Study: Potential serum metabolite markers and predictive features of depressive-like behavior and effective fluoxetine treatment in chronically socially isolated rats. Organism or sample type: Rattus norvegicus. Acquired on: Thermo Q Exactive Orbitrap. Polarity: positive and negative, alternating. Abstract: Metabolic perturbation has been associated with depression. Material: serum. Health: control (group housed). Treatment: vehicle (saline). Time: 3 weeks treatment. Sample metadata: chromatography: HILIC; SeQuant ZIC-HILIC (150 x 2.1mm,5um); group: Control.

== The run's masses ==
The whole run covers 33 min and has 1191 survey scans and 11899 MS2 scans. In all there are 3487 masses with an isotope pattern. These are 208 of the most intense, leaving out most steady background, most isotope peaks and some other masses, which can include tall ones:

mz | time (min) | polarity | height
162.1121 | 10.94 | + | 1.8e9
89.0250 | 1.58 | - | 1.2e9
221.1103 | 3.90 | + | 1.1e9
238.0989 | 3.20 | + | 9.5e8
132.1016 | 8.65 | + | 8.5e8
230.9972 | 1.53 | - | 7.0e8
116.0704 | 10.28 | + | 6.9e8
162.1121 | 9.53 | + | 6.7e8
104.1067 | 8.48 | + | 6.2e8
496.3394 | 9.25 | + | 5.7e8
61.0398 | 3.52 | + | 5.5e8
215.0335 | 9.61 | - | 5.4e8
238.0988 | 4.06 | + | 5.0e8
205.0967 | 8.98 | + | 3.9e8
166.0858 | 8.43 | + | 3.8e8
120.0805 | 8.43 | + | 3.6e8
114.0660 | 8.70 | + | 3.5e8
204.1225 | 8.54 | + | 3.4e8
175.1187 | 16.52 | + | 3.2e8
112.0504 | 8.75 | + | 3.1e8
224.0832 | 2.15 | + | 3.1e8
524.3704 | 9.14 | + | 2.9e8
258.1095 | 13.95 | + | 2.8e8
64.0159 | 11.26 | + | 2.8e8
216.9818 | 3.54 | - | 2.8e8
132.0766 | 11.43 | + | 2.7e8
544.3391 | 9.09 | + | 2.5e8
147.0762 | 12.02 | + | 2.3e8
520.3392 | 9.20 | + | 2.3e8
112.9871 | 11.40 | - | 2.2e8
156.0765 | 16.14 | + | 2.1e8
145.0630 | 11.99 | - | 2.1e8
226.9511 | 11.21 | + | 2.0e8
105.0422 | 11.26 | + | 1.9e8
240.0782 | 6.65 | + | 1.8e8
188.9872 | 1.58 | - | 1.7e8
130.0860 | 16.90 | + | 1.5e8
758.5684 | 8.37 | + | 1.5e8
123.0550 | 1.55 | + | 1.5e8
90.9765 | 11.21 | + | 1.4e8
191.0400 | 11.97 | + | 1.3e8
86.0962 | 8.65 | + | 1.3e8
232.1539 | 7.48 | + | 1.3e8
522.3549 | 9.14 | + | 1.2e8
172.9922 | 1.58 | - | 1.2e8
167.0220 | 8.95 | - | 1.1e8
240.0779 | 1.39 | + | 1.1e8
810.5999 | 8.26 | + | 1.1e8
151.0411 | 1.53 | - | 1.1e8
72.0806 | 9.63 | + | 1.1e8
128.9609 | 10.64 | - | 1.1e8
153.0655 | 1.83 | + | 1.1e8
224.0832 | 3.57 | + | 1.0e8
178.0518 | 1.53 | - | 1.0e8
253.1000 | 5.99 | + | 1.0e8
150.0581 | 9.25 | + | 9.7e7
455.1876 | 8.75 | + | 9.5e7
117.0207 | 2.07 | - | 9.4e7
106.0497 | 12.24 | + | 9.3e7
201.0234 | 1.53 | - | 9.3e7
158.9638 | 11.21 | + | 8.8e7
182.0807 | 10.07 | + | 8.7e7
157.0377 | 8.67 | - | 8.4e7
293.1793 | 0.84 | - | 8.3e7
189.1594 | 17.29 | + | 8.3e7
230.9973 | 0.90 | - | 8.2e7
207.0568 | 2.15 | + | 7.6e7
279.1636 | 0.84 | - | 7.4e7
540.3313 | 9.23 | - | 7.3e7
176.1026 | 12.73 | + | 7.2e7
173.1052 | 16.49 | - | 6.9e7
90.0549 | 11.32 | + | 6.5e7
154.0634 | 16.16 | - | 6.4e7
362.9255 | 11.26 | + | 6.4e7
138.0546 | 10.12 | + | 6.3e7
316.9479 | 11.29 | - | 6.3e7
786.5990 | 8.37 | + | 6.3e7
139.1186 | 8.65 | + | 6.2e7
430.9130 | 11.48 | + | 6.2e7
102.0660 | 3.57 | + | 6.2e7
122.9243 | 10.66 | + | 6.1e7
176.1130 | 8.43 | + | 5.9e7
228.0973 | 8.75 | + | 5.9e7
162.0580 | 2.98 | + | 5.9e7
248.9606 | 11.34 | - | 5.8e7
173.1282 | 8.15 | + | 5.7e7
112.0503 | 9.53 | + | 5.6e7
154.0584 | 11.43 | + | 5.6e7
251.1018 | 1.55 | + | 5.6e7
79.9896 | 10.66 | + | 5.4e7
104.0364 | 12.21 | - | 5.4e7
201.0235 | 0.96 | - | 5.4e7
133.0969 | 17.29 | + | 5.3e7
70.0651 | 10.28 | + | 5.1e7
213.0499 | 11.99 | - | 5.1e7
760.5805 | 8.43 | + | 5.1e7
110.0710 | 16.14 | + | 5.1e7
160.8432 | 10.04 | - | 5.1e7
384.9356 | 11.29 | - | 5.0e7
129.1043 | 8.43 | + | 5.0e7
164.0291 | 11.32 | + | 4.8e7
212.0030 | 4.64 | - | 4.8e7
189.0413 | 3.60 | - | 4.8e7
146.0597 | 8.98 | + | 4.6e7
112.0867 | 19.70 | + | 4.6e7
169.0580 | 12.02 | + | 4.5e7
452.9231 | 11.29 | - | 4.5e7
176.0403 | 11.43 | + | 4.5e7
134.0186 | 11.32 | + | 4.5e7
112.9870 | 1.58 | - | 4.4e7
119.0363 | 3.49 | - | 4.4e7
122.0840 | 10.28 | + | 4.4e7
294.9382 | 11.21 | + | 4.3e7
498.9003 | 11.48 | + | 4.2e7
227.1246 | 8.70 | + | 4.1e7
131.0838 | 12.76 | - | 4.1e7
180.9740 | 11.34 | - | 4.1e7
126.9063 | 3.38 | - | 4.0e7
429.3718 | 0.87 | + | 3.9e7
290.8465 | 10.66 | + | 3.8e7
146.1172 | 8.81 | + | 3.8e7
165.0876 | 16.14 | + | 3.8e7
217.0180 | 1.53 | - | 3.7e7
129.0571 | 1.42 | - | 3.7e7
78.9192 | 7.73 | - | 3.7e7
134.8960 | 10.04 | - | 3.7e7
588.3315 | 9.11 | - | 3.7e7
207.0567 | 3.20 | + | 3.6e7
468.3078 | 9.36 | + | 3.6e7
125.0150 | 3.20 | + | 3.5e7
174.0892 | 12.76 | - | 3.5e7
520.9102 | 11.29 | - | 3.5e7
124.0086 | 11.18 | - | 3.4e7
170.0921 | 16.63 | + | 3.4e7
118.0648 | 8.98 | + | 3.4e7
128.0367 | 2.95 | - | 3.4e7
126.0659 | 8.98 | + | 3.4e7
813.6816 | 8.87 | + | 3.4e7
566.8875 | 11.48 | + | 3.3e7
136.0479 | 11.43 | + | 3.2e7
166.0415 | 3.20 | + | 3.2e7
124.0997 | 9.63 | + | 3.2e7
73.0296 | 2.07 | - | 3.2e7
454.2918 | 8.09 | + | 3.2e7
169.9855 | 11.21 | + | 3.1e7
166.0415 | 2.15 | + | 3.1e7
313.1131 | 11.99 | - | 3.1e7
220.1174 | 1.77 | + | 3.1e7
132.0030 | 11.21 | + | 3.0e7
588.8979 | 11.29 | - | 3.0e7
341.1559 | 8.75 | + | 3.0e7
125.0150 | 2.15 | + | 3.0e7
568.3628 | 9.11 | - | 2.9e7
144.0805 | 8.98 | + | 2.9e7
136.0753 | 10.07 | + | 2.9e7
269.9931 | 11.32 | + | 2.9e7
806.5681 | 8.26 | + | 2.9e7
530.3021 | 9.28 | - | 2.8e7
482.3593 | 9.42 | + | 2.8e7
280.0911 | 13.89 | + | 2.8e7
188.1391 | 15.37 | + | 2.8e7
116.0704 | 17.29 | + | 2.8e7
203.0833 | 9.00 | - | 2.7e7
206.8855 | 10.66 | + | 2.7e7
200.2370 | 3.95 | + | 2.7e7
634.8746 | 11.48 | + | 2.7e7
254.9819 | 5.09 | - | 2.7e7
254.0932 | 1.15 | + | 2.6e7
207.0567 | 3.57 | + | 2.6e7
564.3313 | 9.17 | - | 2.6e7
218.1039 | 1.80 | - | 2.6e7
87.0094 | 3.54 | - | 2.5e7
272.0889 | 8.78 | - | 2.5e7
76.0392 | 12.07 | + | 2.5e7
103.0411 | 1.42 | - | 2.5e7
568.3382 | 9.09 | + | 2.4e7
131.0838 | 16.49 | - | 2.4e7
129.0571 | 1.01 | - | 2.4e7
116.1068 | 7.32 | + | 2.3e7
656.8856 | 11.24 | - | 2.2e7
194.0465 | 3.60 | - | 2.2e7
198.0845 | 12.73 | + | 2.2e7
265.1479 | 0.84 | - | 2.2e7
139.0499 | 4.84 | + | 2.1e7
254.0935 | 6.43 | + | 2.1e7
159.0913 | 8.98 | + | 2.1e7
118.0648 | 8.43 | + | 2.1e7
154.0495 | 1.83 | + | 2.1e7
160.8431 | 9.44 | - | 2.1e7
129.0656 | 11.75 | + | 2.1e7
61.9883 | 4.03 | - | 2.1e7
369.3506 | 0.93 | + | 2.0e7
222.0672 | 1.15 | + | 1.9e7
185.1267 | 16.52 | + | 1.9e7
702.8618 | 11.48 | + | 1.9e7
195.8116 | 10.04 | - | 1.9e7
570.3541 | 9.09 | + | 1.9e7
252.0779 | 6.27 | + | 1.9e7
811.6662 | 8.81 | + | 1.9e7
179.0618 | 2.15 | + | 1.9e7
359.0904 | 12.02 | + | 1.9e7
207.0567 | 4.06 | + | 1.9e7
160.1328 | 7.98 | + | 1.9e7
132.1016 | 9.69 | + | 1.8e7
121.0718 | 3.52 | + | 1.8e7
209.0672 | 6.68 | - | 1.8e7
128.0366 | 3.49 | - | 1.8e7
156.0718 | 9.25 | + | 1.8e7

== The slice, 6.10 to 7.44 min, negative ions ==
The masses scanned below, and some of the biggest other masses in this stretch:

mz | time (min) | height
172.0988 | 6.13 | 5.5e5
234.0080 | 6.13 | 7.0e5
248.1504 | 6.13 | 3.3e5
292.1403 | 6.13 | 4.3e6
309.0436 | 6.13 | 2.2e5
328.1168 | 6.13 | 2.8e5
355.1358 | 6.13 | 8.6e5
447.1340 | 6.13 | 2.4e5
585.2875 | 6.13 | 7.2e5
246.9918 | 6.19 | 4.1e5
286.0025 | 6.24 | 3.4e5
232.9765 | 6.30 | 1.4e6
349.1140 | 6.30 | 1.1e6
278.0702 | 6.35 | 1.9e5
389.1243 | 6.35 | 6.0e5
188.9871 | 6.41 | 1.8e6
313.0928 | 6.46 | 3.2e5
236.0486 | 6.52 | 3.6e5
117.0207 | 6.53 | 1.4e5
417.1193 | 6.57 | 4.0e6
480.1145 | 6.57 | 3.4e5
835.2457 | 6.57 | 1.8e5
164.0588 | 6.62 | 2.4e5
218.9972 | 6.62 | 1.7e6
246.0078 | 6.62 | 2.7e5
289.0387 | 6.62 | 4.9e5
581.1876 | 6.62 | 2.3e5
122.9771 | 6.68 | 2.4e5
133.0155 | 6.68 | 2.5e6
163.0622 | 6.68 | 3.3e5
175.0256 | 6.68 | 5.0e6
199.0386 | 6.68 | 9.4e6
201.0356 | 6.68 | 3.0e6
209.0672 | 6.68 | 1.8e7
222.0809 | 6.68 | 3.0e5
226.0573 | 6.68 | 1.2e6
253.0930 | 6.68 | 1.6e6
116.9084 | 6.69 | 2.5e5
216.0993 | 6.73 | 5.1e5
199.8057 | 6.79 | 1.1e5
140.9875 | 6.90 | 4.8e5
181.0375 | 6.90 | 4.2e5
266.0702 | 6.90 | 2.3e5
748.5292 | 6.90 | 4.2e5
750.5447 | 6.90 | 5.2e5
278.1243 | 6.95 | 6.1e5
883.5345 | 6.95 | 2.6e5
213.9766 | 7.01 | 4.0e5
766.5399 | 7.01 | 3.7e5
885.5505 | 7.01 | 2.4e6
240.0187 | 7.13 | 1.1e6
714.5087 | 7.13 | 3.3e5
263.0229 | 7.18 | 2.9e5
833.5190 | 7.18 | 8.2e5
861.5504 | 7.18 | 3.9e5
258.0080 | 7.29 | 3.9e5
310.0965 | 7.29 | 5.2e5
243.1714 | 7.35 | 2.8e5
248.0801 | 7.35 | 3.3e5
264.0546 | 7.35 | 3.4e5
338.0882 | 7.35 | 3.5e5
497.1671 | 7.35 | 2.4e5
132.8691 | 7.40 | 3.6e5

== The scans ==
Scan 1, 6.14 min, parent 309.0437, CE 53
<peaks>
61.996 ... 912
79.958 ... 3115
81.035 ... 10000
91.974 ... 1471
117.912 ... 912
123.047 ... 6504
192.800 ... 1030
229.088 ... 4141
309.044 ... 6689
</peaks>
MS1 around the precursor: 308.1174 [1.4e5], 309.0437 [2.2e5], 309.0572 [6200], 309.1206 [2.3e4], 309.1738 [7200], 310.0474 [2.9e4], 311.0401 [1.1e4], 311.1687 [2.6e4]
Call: Losses from the precursor: SO3 to 229.088.

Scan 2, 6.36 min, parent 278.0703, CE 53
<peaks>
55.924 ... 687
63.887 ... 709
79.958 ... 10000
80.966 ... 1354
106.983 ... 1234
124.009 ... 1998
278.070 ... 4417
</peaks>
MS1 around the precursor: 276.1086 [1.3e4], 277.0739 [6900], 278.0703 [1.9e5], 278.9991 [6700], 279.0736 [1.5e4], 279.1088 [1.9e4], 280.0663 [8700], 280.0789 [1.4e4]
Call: Best ion formula, uncertain: C10H16NO6S-.
Peak formulas, by exact mass:
278.070 = precursor
80.966 = HO3S-

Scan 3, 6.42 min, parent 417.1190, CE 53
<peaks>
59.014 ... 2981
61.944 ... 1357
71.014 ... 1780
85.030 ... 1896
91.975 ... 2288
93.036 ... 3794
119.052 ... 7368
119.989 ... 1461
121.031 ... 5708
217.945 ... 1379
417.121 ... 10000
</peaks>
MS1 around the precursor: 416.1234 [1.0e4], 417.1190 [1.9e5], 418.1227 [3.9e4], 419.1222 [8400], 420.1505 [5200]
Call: Best ion formula, uncertain: C21H21O9-.

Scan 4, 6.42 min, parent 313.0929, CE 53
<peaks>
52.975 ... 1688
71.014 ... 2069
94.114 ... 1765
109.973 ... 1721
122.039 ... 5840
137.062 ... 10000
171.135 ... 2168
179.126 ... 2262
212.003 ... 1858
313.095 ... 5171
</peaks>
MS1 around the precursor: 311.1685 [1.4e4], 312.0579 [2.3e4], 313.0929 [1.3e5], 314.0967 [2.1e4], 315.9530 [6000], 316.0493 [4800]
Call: Ion C14H17O8-, likely [M-H]- of C14H18O8; structure open. A better scan would help confirm this.
Peak formulas, by exact mass:
313.095 = precursor
137.062 = C8H9O2-
122.039 = C7H6O2-•
71.014 = C3H3O2-

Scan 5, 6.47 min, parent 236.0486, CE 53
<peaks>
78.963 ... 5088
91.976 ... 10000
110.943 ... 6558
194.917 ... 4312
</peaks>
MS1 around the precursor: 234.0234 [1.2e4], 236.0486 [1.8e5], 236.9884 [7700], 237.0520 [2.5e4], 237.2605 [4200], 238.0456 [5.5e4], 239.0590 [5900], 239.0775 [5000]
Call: Likely inorganic or metal-containing ion.

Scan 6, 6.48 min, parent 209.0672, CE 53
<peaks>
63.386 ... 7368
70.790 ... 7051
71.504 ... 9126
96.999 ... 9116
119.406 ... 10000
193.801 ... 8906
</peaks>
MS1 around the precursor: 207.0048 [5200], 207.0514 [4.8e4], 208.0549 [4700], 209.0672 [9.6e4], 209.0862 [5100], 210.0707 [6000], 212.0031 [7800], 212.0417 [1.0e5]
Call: Best ion formula, uncertain: C7H13O7-. This ion alone may not settle the call. Some main peaks are unassigned, so the spectrum may be mixed.

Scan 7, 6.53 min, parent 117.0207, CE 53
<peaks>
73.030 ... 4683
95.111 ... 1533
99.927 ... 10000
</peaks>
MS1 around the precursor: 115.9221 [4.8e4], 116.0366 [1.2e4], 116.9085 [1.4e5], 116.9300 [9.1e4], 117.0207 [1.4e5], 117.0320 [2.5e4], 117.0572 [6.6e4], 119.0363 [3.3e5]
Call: Likely inorganic or metal-containing ion. A better scan would help confirm this. The spectrum may be mixed.

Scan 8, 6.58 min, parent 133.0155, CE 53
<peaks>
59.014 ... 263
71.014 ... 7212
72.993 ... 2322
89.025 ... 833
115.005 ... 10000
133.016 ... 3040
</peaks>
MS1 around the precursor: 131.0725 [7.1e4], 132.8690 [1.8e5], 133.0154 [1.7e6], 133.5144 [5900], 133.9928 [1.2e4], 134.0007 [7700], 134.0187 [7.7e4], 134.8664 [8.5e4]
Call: Losses from the precursor: H2O to 115.005.

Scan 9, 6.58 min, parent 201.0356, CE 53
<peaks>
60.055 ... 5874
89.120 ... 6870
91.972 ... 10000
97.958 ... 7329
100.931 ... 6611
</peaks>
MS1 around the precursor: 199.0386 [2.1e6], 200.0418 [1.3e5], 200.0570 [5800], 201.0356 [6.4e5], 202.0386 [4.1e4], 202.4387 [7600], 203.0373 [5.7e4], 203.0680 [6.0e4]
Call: Likely inorganic or metal-containing ion.

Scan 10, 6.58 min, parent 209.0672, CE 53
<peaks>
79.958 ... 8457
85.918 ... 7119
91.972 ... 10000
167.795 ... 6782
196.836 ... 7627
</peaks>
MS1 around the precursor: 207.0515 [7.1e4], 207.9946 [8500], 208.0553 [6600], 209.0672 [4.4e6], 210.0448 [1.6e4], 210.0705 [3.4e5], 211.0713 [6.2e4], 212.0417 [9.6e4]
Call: Best ion formula, uncertain: C7H13O7-. This ion alone may not settle the call. Some main peaks are unassigned, so the spectrum may be mixed.

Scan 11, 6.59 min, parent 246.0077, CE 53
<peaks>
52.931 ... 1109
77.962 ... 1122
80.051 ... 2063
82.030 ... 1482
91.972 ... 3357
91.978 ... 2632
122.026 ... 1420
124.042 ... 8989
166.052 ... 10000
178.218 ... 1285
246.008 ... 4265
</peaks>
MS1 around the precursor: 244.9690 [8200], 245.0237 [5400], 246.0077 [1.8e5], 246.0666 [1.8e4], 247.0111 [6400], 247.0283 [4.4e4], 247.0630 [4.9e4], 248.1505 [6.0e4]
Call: Best ion formula, uncertain: C8H8NO6S-.
Candidates for C8H9NO6S [M-H]-, with the chance of each:
CC(=O)Nc1cc(O)cc(OS(=O)(=O)O)c1 (in silico): 20%
something else: 80%
Peak formulas, by exact mass:
246.008 = precursor
166.052 = C8H8NO3- (loss of SO3)
124.042 = C6H6NO2-
82.030 = C4H4NO-
80.051 = C5H6N-

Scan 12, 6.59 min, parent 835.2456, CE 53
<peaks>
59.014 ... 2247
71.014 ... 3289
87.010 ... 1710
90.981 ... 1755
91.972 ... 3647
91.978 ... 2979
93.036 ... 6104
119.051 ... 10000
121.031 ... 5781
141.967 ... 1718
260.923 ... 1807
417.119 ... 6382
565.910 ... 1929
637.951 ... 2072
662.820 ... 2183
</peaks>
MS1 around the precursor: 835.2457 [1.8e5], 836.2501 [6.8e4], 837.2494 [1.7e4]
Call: Appears at about the same time as scan 3, and the two masses fit one molecule, C21H22O9, as [M-H]- there and [2M-H]- here. From this scan alone: Possibly a dimer of the ion at 417.119.

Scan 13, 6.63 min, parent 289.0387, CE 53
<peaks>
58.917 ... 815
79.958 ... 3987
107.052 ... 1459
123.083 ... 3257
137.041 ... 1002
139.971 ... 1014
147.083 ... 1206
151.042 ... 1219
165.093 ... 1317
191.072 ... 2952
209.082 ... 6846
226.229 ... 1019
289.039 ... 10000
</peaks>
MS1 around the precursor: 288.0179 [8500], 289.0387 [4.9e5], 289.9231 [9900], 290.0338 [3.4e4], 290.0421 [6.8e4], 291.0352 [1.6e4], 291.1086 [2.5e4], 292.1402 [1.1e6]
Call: Ion C11H13O7S-, likely [M-H]- of C11H14O7S; structure open. A better scan would help confirm this.
Peak formulas, by exact mass:
289.039 = precursor
209.082 = C11H13O4- (loss of SO3)
191.072 = C11H11O3- (loss of H2O4S)
165.093 = C10H13O2-
151.042 = C8H7O3-
107.052 = C7H7O-

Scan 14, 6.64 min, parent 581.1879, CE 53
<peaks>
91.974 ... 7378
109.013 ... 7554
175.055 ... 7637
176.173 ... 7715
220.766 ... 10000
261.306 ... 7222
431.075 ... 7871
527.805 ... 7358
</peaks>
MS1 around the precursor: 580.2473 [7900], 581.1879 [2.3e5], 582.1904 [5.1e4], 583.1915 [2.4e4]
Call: Best ion formula, uncertain: C27H33O14-. A better scan would help confirm this. Some main peaks are unassigned, so the spectrum may be mixed.

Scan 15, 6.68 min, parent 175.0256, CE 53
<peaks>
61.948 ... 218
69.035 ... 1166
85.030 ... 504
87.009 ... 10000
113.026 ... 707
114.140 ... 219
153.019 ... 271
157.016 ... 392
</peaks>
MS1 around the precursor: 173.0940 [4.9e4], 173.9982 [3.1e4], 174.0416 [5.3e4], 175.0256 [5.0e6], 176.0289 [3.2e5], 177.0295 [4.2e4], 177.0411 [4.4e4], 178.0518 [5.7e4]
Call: Possibly a dimer of the ion at 87.009.

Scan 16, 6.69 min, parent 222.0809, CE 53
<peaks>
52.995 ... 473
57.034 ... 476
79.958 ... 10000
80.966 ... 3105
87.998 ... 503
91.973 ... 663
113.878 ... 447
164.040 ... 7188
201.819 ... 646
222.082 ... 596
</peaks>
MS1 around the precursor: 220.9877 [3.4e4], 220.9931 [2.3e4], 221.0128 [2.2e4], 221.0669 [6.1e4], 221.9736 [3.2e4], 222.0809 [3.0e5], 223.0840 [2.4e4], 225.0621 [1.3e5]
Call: Probably not a sample metabolite as such: calcium adduct ion, CaC10H16NO2-.

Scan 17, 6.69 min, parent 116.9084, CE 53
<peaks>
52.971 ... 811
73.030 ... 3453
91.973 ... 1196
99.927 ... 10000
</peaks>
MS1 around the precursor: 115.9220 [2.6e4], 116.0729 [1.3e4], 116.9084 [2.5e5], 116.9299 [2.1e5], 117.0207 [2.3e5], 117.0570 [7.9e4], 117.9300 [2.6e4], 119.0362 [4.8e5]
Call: Likely inorganic or metal-containing ion. A better scan would help confirm this. The spectrum may be mixed.

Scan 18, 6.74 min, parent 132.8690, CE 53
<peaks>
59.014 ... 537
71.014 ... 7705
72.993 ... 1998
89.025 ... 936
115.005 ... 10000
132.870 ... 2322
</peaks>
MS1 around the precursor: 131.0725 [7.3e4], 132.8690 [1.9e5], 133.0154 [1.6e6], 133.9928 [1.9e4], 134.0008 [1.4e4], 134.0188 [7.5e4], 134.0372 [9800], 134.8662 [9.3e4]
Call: No annotation. The spectrum may be mixed.

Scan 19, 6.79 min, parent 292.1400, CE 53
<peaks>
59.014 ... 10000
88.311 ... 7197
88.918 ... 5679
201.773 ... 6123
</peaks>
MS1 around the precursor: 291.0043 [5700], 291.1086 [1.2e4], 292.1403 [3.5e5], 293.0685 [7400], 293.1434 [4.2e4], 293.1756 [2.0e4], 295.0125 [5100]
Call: Best ion formula, uncertain: C12H22NO7-. A better scan would help confirm this. Some main peaks are unassigned, so the spectrum may be mixed.

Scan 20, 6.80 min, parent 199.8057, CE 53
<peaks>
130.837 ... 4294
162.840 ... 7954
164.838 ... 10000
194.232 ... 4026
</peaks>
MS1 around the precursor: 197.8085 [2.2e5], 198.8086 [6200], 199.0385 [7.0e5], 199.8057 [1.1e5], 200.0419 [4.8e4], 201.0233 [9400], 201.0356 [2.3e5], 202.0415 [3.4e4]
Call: Likely inorganic or metal-containing ion.

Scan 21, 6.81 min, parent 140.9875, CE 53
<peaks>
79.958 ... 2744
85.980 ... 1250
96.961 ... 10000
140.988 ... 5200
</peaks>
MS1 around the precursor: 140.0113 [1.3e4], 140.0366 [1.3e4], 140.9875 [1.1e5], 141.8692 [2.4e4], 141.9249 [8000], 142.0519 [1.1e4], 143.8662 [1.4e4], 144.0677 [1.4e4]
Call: Likely inorganic or metal-containing ion.

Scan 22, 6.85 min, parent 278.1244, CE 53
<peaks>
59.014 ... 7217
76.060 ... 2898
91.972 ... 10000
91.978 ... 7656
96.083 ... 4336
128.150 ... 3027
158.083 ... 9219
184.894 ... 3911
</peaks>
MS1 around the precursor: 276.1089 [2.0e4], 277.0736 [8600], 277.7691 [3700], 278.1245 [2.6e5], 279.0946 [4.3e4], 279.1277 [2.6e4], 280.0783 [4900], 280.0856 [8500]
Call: Best ion formula, uncertain: C11H20NO7-. A better scan would help confirm this. Some main peaks are unassigned, so the spectrum may be mixed.

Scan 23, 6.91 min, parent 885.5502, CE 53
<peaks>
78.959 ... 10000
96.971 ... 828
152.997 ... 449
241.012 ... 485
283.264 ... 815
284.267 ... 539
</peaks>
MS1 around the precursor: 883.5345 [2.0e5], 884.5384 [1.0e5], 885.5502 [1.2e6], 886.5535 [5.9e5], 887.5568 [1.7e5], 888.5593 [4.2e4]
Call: Likely the lipid PI 38:4 (C47H83O13P, [M-H]-).
Peak formulas, by exact mass:
283.264 = C18H35O2-
241.012 = C6H10O8P-
152.997 = C3H6O5P-
96.971 = H2O4P-
78.959 = O3P-

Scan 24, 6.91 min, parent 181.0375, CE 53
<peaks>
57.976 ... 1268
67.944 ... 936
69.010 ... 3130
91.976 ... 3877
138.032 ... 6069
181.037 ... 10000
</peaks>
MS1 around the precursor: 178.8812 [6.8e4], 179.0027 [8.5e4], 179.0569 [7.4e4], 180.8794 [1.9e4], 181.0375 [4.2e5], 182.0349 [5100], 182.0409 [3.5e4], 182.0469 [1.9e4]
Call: [M-H]- of C6H6N4O3; a weak lead is 1-methyluric acid, Cn1c(=O)[nH]c2[nH]c(=O)[nH]c2c1=O or something close to it.
Candidates for C6H6N4O3 [M-H]-, with the chance of each:
1-methyluric acid, Cn1c(=O)[nH]c2[nH]c(=O)[nH]c2c1=O: 35%
3-methyluric acid, Cn1c(=O)[nH]c(=O)c2[nH]c(=O)[nH]c21: 4%
6-amino-1-ethenyl-5-nitrosopyrimidine-2,4-dione, C=Cn1c(N)c(N=O)c(=O)[nH]c1=O: 4%
something else: 57%
Peak formulas, by exact mass:
181.037 = precursor
138.032 = C5H4N3O2- (loss of HNCO)
69.010 = C2HN2O-

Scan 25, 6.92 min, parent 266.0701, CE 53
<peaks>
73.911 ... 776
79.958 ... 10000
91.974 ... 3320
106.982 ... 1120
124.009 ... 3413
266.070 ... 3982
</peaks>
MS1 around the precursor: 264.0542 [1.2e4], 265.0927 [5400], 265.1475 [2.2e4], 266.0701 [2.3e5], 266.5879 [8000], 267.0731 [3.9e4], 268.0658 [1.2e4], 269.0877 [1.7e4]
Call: Probably not a sample metabolite as such: calcium adduct ion, CaC11H16NO4-.

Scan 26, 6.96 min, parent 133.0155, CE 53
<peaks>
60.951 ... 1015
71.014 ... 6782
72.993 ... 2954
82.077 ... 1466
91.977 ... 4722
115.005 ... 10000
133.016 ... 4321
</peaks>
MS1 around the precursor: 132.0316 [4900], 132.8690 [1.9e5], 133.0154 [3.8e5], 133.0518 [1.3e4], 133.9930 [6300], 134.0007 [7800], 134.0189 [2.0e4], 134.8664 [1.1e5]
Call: Losses from the precursor: H2O to 115.005.

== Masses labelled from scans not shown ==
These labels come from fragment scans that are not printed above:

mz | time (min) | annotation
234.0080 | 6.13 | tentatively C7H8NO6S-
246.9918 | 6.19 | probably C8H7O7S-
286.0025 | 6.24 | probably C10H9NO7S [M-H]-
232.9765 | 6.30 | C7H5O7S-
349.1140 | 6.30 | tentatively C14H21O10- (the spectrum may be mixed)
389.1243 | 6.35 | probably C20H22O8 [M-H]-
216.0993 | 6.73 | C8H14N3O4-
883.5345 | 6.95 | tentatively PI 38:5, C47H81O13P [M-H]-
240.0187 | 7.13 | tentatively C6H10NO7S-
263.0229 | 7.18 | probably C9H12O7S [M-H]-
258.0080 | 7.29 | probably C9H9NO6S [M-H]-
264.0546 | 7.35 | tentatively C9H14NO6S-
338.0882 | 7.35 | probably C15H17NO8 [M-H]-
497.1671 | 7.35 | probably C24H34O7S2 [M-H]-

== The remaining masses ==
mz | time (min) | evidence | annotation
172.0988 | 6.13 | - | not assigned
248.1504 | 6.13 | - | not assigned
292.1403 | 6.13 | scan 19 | tentatively C12H22NO7- (the spectrum may be mixed), which with 328.1168, 355.1358 and 585.2875 fits [M-H]- of C12H23NO7
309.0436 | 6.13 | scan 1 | not assigned
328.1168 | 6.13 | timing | probably [M+Cl]- of the molecule that gives 292.1403 (tentatively C12H23NO7)
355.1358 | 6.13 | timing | probably [M+NO3]- of the molecule that gives 292.1403 (tentatively C12H23NO7)
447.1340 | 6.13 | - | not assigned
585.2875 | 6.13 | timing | probably [2M-H]- of the molecule that gives 292.1403 (tentatively C12H23NO7)
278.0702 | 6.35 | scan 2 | tentatively C10H16NO6S-
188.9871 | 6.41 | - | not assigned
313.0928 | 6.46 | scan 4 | probably C14H18O8 [M-H]-
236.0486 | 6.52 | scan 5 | probably an inorganic or metal-containing ion
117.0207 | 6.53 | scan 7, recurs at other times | probably an inorganic or metal-containing ion (perhaps background, or a peak's tail)
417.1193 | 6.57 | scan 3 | tentatively C21H21O9-, which with 480.1145 and 835.2457 fits [M-H]- of C21H22O9
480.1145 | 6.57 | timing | probably [M+NO3]- of the molecule that gives 417.1193 (tentatively C21H22O9)
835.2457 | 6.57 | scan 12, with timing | probably [2M-H]- of the molecule that gives 417.1193 (tentatively C21H22O9)
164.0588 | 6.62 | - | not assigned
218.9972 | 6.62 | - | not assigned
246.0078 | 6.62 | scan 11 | tentatively C8H8NO6S-
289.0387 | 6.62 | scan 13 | probably C11H14O7S [M-H]-
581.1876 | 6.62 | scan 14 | tentatively C27H33O14- (the spectrum may be mixed)
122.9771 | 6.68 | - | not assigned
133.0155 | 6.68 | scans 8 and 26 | not assigned
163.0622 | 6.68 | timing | probably [M-H]- of the molecule that gives 209.0672 (tentatively C6H12O5)
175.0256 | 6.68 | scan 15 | not assigned
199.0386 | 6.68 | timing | probably [M+Cl]- of the molecule that gives 209.0672 (tentatively C6H12O5)
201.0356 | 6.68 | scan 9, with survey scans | probably an isotope peak of 199.0386
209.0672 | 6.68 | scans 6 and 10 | tentatively C7H13O7- (the spectrum may be mixed), which with 163.0622, 199.0386 and 226.0573 fits [M+HCOO]- of C6H12O5
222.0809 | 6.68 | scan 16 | probably a calcium adduct ion
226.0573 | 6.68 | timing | probably [M+NO3]- of the molecule that gives 209.0672 (tentatively C6H12O5)
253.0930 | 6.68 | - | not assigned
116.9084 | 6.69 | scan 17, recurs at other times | probably an inorganic or metal-containing ion (perhaps background, or a peak's tail)
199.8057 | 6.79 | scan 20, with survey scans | probably an isotope peak of 197.8086
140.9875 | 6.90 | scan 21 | probably an inorganic or metal-containing ion
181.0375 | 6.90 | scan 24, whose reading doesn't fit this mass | not assigned
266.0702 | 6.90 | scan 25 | probably a calcium adduct ion
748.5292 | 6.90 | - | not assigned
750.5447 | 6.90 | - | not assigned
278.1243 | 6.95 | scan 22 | tentatively C11H20NO7- (the spectrum may be mixed)
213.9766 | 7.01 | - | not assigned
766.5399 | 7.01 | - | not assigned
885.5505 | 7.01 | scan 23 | likely PI 38:4, C47H83O13P [M-H]-
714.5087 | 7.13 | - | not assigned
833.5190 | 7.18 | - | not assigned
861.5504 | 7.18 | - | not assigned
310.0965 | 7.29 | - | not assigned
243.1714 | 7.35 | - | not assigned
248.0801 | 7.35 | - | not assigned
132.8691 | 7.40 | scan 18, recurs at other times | not assigned (perhaps background, or a peak's tail)

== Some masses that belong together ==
- At 6.13 min, 4 masses probably come from one molecule, C12H23NO7: 292.1403 [M-H]-, 328.1168 [M+Cl]-, 355.1358 [M+NO3]- and 585.2875 [2M-H]-.
- At 6.57 min, 3 masses probably come from one molecule, C21H22O9: 417.1193 [M-H]-, 480.1145 [M+NO3]- and 835.2457 [2M-H]-.
- At 6.68 min, 4 masses probably come from one molecule, C6H12O5: 209.0672 [M+HCOO]-, 163.0622 [M-H]-, 199.0386 [M+Cl]- and 226.0573 [M+NO3]-.